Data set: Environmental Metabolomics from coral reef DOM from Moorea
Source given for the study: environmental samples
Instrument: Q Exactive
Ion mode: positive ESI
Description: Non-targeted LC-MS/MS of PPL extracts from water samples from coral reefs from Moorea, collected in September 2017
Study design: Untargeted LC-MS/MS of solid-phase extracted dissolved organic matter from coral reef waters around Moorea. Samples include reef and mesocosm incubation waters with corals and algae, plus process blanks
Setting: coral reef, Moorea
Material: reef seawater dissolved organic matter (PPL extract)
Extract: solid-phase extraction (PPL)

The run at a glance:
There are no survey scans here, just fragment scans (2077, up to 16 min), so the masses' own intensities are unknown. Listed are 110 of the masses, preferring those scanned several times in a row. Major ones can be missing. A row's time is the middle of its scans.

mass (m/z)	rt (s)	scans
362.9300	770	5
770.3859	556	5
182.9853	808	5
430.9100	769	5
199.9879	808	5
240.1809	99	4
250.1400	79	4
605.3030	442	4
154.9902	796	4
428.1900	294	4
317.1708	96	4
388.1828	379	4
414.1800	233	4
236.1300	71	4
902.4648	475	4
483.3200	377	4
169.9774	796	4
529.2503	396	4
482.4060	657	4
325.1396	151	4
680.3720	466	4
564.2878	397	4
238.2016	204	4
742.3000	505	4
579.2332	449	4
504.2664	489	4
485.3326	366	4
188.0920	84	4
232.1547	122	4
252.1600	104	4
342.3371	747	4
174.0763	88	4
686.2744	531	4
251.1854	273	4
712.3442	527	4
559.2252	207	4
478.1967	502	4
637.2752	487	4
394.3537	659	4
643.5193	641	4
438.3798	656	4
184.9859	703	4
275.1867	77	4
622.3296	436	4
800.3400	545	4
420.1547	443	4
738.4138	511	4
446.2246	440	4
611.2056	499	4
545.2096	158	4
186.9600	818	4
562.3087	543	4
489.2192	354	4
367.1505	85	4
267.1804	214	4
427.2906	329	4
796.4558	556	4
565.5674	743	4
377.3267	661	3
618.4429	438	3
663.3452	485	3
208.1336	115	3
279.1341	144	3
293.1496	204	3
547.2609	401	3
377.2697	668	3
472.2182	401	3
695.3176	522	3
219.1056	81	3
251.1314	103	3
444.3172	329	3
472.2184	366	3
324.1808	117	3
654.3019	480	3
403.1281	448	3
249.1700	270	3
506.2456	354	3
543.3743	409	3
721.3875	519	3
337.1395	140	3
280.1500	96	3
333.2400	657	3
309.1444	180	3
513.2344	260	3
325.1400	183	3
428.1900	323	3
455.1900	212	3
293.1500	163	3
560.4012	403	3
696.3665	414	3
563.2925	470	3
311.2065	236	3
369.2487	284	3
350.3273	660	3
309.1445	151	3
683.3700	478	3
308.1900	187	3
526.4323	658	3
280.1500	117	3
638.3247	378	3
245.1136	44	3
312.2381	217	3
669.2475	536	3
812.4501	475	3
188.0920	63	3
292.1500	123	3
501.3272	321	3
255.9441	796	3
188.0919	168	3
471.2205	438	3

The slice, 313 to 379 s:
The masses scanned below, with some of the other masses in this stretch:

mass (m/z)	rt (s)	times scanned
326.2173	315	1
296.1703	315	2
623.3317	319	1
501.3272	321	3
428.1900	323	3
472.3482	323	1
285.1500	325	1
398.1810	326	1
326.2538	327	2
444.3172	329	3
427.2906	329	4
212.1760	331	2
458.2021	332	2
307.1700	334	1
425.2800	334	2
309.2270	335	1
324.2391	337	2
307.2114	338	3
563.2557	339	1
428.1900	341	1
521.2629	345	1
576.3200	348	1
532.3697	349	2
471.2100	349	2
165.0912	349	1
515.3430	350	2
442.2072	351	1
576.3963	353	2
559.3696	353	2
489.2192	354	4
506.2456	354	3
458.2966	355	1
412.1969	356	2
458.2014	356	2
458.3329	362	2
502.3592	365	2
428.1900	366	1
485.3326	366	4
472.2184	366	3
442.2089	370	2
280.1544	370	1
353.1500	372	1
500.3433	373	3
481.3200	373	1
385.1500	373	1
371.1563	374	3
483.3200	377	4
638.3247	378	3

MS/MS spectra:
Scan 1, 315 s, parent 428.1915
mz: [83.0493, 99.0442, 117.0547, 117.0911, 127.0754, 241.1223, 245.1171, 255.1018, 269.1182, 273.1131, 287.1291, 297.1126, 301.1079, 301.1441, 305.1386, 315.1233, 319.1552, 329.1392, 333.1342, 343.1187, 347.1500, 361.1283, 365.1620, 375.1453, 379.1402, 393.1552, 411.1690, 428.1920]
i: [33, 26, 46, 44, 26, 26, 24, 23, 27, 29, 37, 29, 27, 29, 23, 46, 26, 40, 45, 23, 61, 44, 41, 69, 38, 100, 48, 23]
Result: C20H30NO9+; most likely C20H26O9 as [M+NH4]+. No structure assigned.
Fragment ions: 428.1920 C20H30NO9+ precursor; 393.1552 C20H25O8+ (loss of H2O + NH3); 379.1402 C19H23O8+; 375.1453 C20H23O7+ (loss of 2 H2O + NH3); 361.1283 C19H21O7+; 347.1500 C19H23O6+; 343.1187 C19H19O6+; 333.1342 C18H21O6+; 329.1392 C19H21O5+; 319.1552 C18H23O5+ (loss of C2H7NO4); 315.1233 C18H19O5+; 305.1386 C17H21O5+ (loss of C3H9NO4); 301.1441 C18H21O4+; 301.1079 C17H17O5+; 297.1126 C18H17O4+; 287.1291 C17H19O4+; 269.1182 C17H17O3+; 245.1171 C15H17O3+ (loss of C5H13NO6); 127.0754 C7H11O2+; 117.0911 C6H13O2+; 117.0547 C5H9O3+; 99.0442 C5H7O2+; 83.0493 C5H7O+

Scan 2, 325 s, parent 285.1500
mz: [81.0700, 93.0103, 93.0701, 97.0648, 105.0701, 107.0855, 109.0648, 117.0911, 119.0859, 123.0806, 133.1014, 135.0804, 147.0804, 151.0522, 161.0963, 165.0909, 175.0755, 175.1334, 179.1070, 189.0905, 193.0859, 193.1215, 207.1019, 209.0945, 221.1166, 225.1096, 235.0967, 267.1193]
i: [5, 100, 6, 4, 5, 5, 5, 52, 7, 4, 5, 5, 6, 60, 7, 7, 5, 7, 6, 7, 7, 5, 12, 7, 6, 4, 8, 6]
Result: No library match. Formula: undetermined. Mass differences fit C6H6 to 207.1019. By mass alone: 133.1014 C10H13+, 119.0859 C9H11+, 117.0911 C6H13O2+, 109.0648 C7H9O+, 105.0701 C8H9+, 93.0701 C7H9+.

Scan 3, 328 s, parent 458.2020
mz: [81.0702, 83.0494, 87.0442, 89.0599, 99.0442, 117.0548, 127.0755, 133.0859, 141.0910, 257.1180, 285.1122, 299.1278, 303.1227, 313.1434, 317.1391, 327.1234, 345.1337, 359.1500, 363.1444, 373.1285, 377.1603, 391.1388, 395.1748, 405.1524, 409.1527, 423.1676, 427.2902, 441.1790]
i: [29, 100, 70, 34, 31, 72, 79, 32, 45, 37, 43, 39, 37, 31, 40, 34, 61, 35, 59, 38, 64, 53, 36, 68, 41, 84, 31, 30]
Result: C21H32NO10+; most likely C21H28O10 as [M+NH4]+. No structure assigned.
Fragment ions: 391.1388 C20H23O8+; 377.1603 C20H25O7+; 373.1285 C20H21O7+; 363.1444 C19H23O7+; 359.1500 C20H23O6+; 345.1337 C19H21O6+; 327.1234 C19H19O5+; 317.1391 C18H21O5+; 313.1434 C19H21O4+; 299.1278 C18H19O4+; 141.0910 C8H13O2+; 133.0859 C6H13O3+; 127.0755 C7H11O2+; 117.0548 C5H9O3+; 99.0442 C5H7O2+; 89.0599 C4H9O2+; 87.0442 C4H7O2+; 83.0494 C5H7O+; 81.0702 C6H9+

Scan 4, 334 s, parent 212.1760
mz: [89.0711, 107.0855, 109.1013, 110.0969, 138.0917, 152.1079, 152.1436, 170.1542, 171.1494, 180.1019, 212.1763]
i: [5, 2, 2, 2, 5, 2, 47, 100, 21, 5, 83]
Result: C11H22N3O+; most likely C11H21N3O as [M+H]+. No structure assigned.
Fragment ions: 212.1763 C11H22N3O+ precursor; 171.1494 C9H19N2O+ (loss of C2H3N); 170.1542 C10H20NO+ (loss of CH2N2); 152.1436 C10H18N+ (loss of CH4N2O); 138.0917 C8H12NO+ (loss of C3H10N2); 89.0711 C3H9N2O+ (loss of C8H13N)

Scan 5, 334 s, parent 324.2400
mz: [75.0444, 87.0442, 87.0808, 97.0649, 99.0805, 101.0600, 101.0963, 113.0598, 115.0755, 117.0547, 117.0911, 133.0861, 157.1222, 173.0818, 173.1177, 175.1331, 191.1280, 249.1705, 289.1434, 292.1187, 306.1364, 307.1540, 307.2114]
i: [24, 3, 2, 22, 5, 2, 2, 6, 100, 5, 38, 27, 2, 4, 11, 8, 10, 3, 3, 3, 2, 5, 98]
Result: C15H34NO6+; most likely C15H30O6 as [M+NH4]+. No structure assigned.
Fragment ions: 307.2114 C15H31O6+ (loss of NH3); 191.1280 C9H19O4+ (loss of C6H15NO2); 175.1331 C9H19O3+ (loss of C6H15NO3); 173.1177 C9H17O3+; 133.0861 C6H13O3+ (loss of C9H21NO3); 117.0911 C6H13O2+; 117.0547 C5H9O3+; 115.0755 C6H11O2+; 113.0598 C6H9O2+; 99.0805 C6H11O+; 97.0649 C6H9O+; 75.0444 C3H7O2+

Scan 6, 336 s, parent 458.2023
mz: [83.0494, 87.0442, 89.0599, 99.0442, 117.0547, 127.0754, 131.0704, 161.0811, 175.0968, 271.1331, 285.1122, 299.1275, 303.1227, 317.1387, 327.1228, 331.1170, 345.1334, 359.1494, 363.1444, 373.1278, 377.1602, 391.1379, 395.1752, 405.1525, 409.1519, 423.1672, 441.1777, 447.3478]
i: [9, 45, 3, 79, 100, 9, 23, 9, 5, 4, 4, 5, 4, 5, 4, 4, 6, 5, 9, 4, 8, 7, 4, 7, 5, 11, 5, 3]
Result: C21H32NO10+; most likely C21H28O10 as [M+NH4]+. No structure assigned.
Fragment ions: 391.1379 C20H23O8+; 377.1602 C20H25O7+; 373.1278 C20H21O7+; 363.1444 C19H23O7+; 359.1494 C20H23O6+; 345.1334 C19H21O6+; 317.1387 C18H21O5+; 299.1275 C18H19O4+; 175.0968 C8H15O4+; 161.0811 C7H13O4+; 131.0704 C6H11O3+; 127.0754 C7H11O2+; 117.0547 C5H9O3+; 99.0442 C5H7O2+; 87.0442 C4H7O2+; 83.0494 C5H7O+

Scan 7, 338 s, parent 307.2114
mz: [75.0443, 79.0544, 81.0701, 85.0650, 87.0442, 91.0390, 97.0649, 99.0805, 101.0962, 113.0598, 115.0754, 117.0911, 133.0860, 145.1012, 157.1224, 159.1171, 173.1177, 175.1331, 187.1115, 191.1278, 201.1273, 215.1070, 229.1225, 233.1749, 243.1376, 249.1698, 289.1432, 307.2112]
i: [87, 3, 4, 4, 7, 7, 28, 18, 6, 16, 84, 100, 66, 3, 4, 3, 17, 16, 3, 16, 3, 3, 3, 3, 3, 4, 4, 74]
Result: Comes out with scan 5, and together they fit one molecule, C15H30O6, as [M+NH4]+ there and [M+H]+ here. So this ion is probably C15H31O6+.
Fragment ions: 307.2112 C15H31O6+ precursor; 249.1698 C12H25O5+ (loss of C3H6O); 191.1278 C9H19O4+ (loss of C6H12O2); 175.1331 C9H19O3+ (loss of C6H12O3); 173.1177 C9H17O3+ (loss of C6H14O3); 157.1224 C9H17O2+ (loss of C6H14O4); 133.0860 C6H13O3+ (loss of C9H18O3); 117.0911 C6H13O2+ (loss of C9H18O4); 115.0754 C6H11O2+ (loss of C9H20O4); 113.0598 C6H9O2+; 101.0962 C6H13O+; 99.0805 C6H11O+; 97.0649 C6H9O+; 91.0390 C3H7O3+; 87.0442 C4H7O2+; 75.0443 C3H7O2+

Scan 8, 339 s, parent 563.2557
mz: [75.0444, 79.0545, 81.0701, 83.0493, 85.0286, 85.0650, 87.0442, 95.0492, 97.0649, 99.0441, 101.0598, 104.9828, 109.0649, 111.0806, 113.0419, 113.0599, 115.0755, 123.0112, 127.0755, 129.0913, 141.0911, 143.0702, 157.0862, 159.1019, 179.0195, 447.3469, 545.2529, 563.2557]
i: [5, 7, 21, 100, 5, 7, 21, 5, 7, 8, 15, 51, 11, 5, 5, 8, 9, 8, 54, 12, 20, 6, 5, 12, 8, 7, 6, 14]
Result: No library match. Formula: undetermined. By mass alone: 159.1019 C8H15O3+, 157.0862 C8H13O3+, 143.0702 C7H11O3+, 141.0911 C8H13O2+, 129.0913 C7H13O2+, 127.0755 C7H11O2+, 115.0755 C6H11O2+, 113.0599 C6H9O2+, 111.0806 C7H11O+, 109.0649 C7H9O+, 101.0598 C5H9O2+, 99.0441 C5H7O2+, 97.0649 C6H9O+, 95.0492 C6H7O+, 87.0442 C4H7O2+, 85.0650 C5H9O+, 83.0493 C5H7O+, 81.0701 C6H9+, 79.0545 C6H7+, 75.0444 C3H7O2+.

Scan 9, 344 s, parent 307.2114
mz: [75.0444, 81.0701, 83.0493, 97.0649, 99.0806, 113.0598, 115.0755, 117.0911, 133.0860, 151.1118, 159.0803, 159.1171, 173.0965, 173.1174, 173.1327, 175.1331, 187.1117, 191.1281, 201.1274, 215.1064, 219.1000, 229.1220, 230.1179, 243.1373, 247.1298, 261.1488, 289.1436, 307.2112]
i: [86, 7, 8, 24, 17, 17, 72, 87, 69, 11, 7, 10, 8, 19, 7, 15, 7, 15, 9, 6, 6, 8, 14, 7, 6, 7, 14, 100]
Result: Comes out with scan 5, and together they fit one molecule, C15H30O6, as [M+NH4]+ there and [M+H]+ here. The ion is then C15H31O6+.
Fragment ions: 307.2112 C15H31O6+ precursor; 191.1281 C9H19O4+ (loss of C6H12O2); 175.1331 C9H19O3+ (loss of C6H12O3); 173.1327 C13H17+; 173.1174 C9H17O3+ (loss of C6H14O3); 159.1171 C12H15+; 159.0803 C11H11O+; 151.1118 C10H15O+; 133.0860 C6H13O3+ (loss of C9H18O3); 117.0911 C6H13O2+ (loss of C9H18O4); 115.0755 C6H11O2+ (loss of C9H20O4); 113.0598 C6H9O2+; 99.0806 C6H11O+; 97.0649 C6H9O+; 83.0493 C5H7O+; 81.0701 C6H9+; 75.0444 C3H7O2+

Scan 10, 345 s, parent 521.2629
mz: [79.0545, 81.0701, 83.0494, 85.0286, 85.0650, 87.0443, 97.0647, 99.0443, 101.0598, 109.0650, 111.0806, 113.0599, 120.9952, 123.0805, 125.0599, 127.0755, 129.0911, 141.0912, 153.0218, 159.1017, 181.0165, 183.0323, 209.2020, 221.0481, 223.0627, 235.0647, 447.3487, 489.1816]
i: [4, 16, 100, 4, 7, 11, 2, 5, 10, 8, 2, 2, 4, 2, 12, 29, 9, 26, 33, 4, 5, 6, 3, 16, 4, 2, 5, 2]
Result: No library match. Formula: undetermined. By mass alone: 141.0912 C8H13O2+, 129.0911 C7H13O2+, 127.0755 C7H11O2+, 125.0599 C7H9O2+, 109.0650 C7H9O+, 101.0598 C5H9O2+, 87.0443 C4H7O2+, 85.0650 C5H9O+, 83.0494 C5H7O+, 81.0701 C6H9+.

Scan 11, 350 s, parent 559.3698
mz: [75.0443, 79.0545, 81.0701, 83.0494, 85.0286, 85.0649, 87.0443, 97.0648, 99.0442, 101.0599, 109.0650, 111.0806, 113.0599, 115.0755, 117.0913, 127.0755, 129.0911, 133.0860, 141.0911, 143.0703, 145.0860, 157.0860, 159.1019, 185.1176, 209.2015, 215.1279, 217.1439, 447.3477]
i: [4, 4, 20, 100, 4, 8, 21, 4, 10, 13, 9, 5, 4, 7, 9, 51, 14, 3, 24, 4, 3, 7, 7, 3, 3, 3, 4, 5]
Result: The ion is C26H55O12+. Another ion of the same compound would help confirm this.
Fragment ions: 217.1439 C11H21O4+; 159.1019 C8H15O3+; 157.0860 C8H13O3+; 141.0911 C8H13O2+; 129.0911 C7H13O2+; 127.0755 C7H11O2+; 117.0913 C6H13O2+; 115.0755 C6H11O2+; 111.0806 C7H11O+; 109.0650 C7H9O+; 101.0599 C5H9O2+; 99.0442 C5H7O2+; 87.0443 C4H7O2+; 85.0649 C5H9O+; 85.0286 C4H5O2+; 83.0494 C5H7O+; 81.0701 C6H9+; 75.0443 C3H7O2+

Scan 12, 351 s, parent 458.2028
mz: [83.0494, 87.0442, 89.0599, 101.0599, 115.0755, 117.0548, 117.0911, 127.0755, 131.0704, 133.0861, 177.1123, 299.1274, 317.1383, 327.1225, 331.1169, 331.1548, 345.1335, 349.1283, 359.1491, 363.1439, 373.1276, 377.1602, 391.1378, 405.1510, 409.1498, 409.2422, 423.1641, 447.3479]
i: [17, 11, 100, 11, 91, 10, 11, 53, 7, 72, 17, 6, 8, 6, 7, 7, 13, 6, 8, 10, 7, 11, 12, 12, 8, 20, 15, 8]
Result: C21H32NO10+; most likely C21H28O10 as [M+NH4]+. No structure assigned.
Fragment ions: 423.1641 C21H27O9+ (loss of H2O + NH3); 409.1498 C20H25O9+; 377.1602 C20H25O7+; 373.1276 C20H21O7+; 363.1439 C19H23O7+; 359.1491 C20H23O6+; 349.1283 C18H21O7+; 345.1335 C19H21O6+; 331.1548 C19H23O5+; 331.1169 C18H19O6+; 327.1225 C19H19O5+; 317.1383 C18H21O5+; 299.1274 C18H19O4+; 177.1123 C8H17O4+; 133.0861 C6H13O3+; 131.0704 C6H11O3+; 127.0755 C7H11O2+; 117.0911 C6H13O2+; 117.0548 C5H9O3+; 115.0755 C6H11O2+; 101.0599 C5H9O2+; 89.0599 C4H9O2+; 87.0442 C4H7O2+; 83.0494 C5H7O+

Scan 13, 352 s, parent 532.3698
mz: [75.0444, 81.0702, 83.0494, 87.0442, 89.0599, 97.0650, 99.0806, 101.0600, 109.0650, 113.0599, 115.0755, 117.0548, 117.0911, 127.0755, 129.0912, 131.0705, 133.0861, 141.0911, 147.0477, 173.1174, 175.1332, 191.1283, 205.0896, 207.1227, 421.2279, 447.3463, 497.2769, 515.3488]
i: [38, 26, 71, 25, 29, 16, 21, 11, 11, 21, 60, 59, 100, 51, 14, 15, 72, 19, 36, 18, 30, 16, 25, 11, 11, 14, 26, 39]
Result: C24H54NO11+; most likely C24H50O11 as [M+NH4]+. No structure assigned.
Fragment ions: 207.1227 C9H19O5+; 191.1283 C9H19O4+; 175.1332 C9H19O3+; 173.1174 C9H17O3+; 141.0911 C8H13O2+; 133.0861 C6H13O3+; 131.0705 C6H11O3+; 129.0912 C7H13O2+; 127.0755 C7H11O2+; 117.0911 C6H13O2+; 117.0548 C5H9O3+; 115.0755 C6H11O2+; 113.0599 C6H9O2+; 109.0650 C7H9O+; 101.0600 C5H9O2+; 99.0806 C6H11O+; 97.0650 C6H9O+; 89.0599 C4H9O2+; 87.0442 C4H7O2+; 83.0494 C5H7O+; 81.0702 C6H9+; 75.0444 C3H7O2+

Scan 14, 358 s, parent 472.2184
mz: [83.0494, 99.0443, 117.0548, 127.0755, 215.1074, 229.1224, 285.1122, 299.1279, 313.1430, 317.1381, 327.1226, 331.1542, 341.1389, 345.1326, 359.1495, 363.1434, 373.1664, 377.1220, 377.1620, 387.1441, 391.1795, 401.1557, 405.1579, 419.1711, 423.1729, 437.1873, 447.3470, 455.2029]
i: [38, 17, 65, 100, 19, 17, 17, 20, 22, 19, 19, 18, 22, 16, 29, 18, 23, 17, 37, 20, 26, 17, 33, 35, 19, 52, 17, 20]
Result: C22H34NO10+; most likely C22H30O10 as [M+NH4]+. No structure assigned.
Fragment ions: 419.1711 C22H27O8+ (loss of 2 H2O + NH3); 387.1441 C21H23O7+; 363.1434 C19H23O7+; 359.1495 C20H23O6+; 345.1326 C19H21O6+; 341.1389 C20H21O5+; 331.1542 C19H23O5+; 327.1226 C19H19O5+; 313.1430 C19H21O4+; 229.1224 C15H17O2+; 215.1074 C14H15O2+; 127.0755 C7H11O2+; 117.0548 C5H9O3+; 99.0443 C5H7O2+; 83.0494 C5H7O+

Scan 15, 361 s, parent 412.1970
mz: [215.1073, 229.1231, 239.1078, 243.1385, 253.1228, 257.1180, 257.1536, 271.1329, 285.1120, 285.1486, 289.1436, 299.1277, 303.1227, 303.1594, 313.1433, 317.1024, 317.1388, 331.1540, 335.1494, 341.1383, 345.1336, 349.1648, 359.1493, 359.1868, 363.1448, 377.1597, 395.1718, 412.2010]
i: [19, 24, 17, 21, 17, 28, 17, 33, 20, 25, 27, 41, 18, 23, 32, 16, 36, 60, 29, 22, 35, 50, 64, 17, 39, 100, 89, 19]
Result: C20H30NO8+; most likely C20H26O8 as [M+NH4]+. No structure assigned.
Fragment ions: 412.2010 C20H30NO8+ precursor; 395.1718 C20H27O8+ (loss of NH3); 377.1597 C20H25O7+ (loss of H2O + NH3); 363.1448 C19H23O7+; 359.1493 C20H23O6+ (loss of 2 H2O + NH3); 349.1648 C19H25O6+ (loss of CH5NO2); 345.1336 C19H21O6+; 341.1383 C20H21O5+; 335.1494 C18H23O6+ (loss of C2H7NO2); 331.1540 C19H23O5+; 317.1388 C18H21O5+; 317.1024 C17H17O6+; 313.1433 C19H21O4+; 303.1594 C18H23O4+ (loss of C2H7NO4); 303.1227 C17H19O5+; 299.1277 C18H19O4+; 289.1436 C17H21O4+ (loss of C3H9NO4); 285.1486 C18H21O3+; 285.1120 C17H17O4+; 271.1329 C17H19O3+; 257.1536 C17H21O2+ (loss of C3H9NO6); 253.1228 C17H17O2+; 243.1385 C16H19O2+ (loss of C4H11NO6); 229.1231 C15H17O2+ (loss of C5H13NO6); 215.1073 C14H15O2+ (loss of C6H15NO6)

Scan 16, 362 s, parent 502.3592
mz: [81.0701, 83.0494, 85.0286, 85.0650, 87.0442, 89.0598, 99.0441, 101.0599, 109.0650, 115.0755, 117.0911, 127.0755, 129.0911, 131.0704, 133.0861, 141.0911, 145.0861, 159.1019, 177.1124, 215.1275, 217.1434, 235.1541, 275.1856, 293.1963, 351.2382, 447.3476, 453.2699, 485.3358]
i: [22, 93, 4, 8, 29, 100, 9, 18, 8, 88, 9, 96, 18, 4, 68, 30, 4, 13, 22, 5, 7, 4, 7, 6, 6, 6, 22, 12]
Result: C23H52NO10+; most likely C23H48O10 as [M+NH4]+. No structure assigned.
Fragment ions: 275.1856 C14H27O5+; 235.1541 C11H23O5+; 217.1434 C11H21O4+; 215.1275 C11H19O4+; 177.1124 C8H17O4+; 159.1019 C8H15O3+; 145.0861 C7H13O3+; 141.0911 C8H13O2+; 133.0861 C6H13O3+; 131.0704 C6H11O3+; 129.0911 C7H13O2+; 127.0755 C7H11O2+; 117.0911 C6H13O2+; 115.0755 C6H11O2+; 109.0650 C7H9O+; 101.0599 C5H9O2+; 99.0441 C5H7O2+; 89.0598 C4H9O2+; 87.0442 C4H7O2+; 85.0650 C5H9O+; 83.0494 C5H7O+; 81.0701 C6H9+

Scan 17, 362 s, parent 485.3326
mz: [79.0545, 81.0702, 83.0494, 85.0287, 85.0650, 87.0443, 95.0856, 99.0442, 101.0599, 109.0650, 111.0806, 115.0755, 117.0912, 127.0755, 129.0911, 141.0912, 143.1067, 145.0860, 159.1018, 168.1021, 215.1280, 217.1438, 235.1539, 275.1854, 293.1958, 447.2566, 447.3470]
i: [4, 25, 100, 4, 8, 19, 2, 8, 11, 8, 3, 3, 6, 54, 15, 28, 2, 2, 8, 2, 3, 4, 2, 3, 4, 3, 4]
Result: Appears at about the same time as scan 16, and the two masses fit one molecule, C23H48O10, as [M+NH4]+ there and [M+H]+ here. So this ion is probably C23H49O10+.
Fragment ions: 293.1958 C14H29O6+ (loss of C9H20O4); 159.1018 C8H15O3+; 141.0912 C8H13O2+; 129.0911 C7H13O2+; 127.0755 C7H11O2+; 117.0912 C6H13O2+; 109.0650 C7H9O+; 101.0599 C5H9O2+; 99.0442 C5H7O2+; 87.0443 C4H7O2+; 85.0650 C5H9O+; 85.0287 C4H5O2+; 83.0494 C5H7O+; 81.0702 C6H9+

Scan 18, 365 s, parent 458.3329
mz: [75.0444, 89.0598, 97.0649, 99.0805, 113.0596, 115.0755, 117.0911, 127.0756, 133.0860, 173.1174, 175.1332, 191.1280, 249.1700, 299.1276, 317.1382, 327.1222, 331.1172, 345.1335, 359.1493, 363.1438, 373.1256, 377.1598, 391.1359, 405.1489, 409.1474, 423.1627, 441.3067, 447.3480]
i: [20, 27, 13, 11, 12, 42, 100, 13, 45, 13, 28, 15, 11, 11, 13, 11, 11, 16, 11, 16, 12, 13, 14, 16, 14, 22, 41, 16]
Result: C21H48NO9+; most likely C21H44O9 as [M+NH4]+. No structure assigned.
Fragment ions: 441.3067 C21H45O9+ (loss of NH3); 249.1700 C12H25O5+; 191.1280 C9H19O4+; 175.1332 C9H19O3+; 173.1174 C9H17O3+; 133.0860 C6H13O3+; 127.0756 C7H11O2+; 117.0911 C6H13O2+; 115.0755 C6H11O2+; 113.0596 C6H9O2+; 99.0805 C6H11O+; 97.0649 C6H9O+; 89.0598 C4H9O2+; 75.0444 C3H7O2+

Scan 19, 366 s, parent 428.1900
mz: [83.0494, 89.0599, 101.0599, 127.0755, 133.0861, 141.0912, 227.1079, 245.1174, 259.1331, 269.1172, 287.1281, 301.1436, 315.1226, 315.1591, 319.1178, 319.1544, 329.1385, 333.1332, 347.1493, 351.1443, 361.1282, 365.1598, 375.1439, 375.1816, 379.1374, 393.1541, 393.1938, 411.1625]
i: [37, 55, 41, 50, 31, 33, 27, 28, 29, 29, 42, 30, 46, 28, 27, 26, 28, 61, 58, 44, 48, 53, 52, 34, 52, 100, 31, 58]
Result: C20H30NO9+; most likely C20H26O9 as [M+NH4]+. No structure assigned.
Fragment ions: 393.1541 C20H25O8+ (loss of H2O + NH3); 375.1439 C20H23O7+ (loss of 2 H2O + NH3); 365.1598 C19H25O7+ (loss of CH5NO2); 361.1282 C19H21O7+; 351.1443 C18H23O7+ (loss of C2H7NO2); 347.1493 C19H23O6+; 333.1332 C18H21O6+; 329.1385 C19H21O5+; 319.1544 C18H23O5+ (loss of C2H7NO4); 319.1178 C17H19O6+; 315.1591 C19H23O4+; 315.1226 C18H19O5+; 301.1436 C18H21O4+; 287.1281 C17H19O4+; 269.1172 C17H17O3+; 259.1331 C16H19O3+ (loss of C4H11NO6); 245.1174 C15H17O3+ (loss of C5H13NO6); 227.1079 C15H15O2+; 141.0912 C8H13O2+; 133.0861 C6H13O3+; 127.0755 C7H11O2+; 101.0599 C5H9O2+; 89.0599 C4H9O2+; 83.0494 C5H7O+

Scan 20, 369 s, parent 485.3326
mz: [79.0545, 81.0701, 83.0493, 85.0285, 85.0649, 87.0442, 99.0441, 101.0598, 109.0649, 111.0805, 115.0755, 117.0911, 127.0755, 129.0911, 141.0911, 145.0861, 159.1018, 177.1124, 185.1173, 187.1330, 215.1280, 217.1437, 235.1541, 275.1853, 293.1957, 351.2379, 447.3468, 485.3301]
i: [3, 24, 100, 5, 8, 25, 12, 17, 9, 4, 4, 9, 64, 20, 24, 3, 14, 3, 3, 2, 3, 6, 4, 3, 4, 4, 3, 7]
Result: Elutes with scan 16, and together they fit one molecule, C23H48O10, as [M+NH4]+ there and [M+H]+ here. The ion is then C23H49O10+.
Fragment ions: 485.3301 C23H49O10+ precursor; 217.1437 C11H21O4+; 159.1018 C8H15O3+; 141.0911 C8H13O2+; 129.0911 C7H13O2+; 127.0755 C7H11O2+; 117.0911 C6H13O2+; 111.0805 C7H11O+; 109.0649 C7H9O+; 101.0598 C5H9O2+; 99.0441 C5H7O2+; 87.0442 C4H7O2+; 85.0649 C5H9O+; 85.0285 C4H5O2+; 83.0493 C5H7O+; 81.0701 C6H9+

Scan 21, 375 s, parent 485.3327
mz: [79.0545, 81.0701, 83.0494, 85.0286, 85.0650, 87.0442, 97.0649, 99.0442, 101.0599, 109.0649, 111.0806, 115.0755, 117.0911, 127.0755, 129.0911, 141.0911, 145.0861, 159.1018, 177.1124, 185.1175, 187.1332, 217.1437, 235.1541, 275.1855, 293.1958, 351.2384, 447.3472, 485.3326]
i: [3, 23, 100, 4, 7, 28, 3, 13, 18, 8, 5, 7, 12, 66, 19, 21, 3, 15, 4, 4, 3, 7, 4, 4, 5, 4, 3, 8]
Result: This mass peaks at the same time as that of scan 16, and the two masses fit one molecule, C23H48O10, as [M+NH4]+ there and [M+H]+ here. That would make the ion C23H49O10+.
Fragment ions: 485.3326 C23H49O10+ precursor; 351.2384 C17H35O7+ (loss of C6H14O3); 293.1958 C14H29O6+ (loss of C9H20O4); 235.1541 C11H23O5+; 217.1437 C11H21O4+; 185.1175 C10H17O3+; 159.1018 C8H15O3+; 141.0911 C8H13O2+; 129.0911 C7H13O2+; 127.0755 C7H11O2+; 117.0911 C6H13O2+; 115.0755 C6H11O2+; 111.0806 C7H11O+; 109.0649 C7H9O+; 101.0599 C5H9O2+; 99.0442 C5H7O2+; 87.0442 C4H7O2+; 85.0650 C5H9O+; 85.0286 C4H5O2+; 83.0494 C5H7O+; 81.0701 C6H9+

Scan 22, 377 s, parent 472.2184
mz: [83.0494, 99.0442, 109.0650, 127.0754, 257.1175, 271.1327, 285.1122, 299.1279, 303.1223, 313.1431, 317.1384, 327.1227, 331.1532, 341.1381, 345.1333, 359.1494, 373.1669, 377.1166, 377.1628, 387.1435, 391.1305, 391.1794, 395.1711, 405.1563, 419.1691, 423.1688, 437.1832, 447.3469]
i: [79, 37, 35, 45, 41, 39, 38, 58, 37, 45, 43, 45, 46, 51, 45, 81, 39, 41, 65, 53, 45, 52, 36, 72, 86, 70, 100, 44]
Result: C22H34NO10+; most likely C22H30O10 as [M+NH4]+. No structure assigned.

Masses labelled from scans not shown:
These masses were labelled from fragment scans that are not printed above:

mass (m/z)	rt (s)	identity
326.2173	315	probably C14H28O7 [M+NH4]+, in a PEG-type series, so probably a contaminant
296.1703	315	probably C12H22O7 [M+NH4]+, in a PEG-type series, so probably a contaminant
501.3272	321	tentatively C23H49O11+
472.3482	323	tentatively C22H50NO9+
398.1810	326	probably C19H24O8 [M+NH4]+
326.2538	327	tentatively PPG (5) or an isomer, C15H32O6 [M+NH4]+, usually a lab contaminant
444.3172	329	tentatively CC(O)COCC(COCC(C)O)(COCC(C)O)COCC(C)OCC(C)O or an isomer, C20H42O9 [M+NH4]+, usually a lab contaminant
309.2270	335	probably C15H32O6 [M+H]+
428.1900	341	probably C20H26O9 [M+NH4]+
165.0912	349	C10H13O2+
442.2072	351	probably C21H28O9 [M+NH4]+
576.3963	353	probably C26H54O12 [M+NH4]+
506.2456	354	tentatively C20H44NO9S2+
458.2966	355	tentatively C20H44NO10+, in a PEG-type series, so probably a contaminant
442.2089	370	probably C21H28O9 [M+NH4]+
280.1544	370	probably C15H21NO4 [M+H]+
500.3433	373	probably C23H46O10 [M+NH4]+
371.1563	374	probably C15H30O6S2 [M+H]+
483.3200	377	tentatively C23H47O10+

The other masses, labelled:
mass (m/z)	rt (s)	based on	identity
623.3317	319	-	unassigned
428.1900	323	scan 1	probably C20H26O9 [M+NH4]+
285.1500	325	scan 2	unassigned
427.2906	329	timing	probably [M+H]+ of the molecule that gives 444.3172 (tentatively CC(O)COCC(COCC(C)O)(COCC(C)O)COCC(C)OCC(C)O or an isomer), usually a lab contaminant
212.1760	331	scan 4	probably C11H21N3O [M+H]+
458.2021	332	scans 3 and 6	probably C21H28O10 [M+NH4]+
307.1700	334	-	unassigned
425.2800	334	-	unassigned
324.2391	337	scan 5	probably C15H30O6 [M+NH4]+
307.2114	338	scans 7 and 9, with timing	probably [M+H]+ of the molecule that gives 324.2391 (C15H30O6)
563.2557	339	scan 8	unassigned
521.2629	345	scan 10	unassigned
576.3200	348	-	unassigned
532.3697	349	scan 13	probably C24H50O11 [M+NH4]+
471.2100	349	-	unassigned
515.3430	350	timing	probably [M+H]+ of the molecule that gives 532.3697 (C24H50O11)
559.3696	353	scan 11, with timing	probably [M+H]+ of the molecule that gives 576.3963 (C26H54O12)
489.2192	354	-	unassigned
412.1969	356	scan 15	probably C20H26O8 [M+NH4]+
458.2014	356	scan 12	probably C21H28O10 [M+NH4]+
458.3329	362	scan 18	probably C21H44O9 [M+NH4]+
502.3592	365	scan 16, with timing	probably [M+NH4]+ of the molecule that gives 485.3326 (C23H48O10)
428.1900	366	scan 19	probably C20H26O9 [M+NH4]+
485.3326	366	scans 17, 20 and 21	probably C23H48O10 [M+H]+
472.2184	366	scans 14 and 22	probably C22H30O10 [M+NH4]+
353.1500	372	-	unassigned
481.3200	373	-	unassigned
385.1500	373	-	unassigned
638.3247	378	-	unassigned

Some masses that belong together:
- At 329 s, 2 masses probably come from one molecule, tentatively CC(O)COCC(COCC(C)O)(COCC(C)O)COCC(C)OCC(C)O or an isomer (C20H42O9), usually a lab contaminant: 444.3172 [M+NH4]+ and 427.2906 [M+H]+.
- At 337 s, 2 masses probably come from one molecule, C15H30O6: 324.2391 [M+NH4]+ and 307.2114 [M+H]+.
- At 349 s, 2 masses probably come from one molecule, C24H50O11: 532.3697 [M+NH4]+ and 515.3430 [M+H]+.
- At 353 s, 2 masses probably come from one molecule, C26H54O12: 576.3963 [M+NH4]+ and 559.3696 [M+H]+.
- At 366 s, 2 masses probably come from one molecule, C23H48O10: 485.3326 [M+H]+ and 502.3592 [M+NH4]+.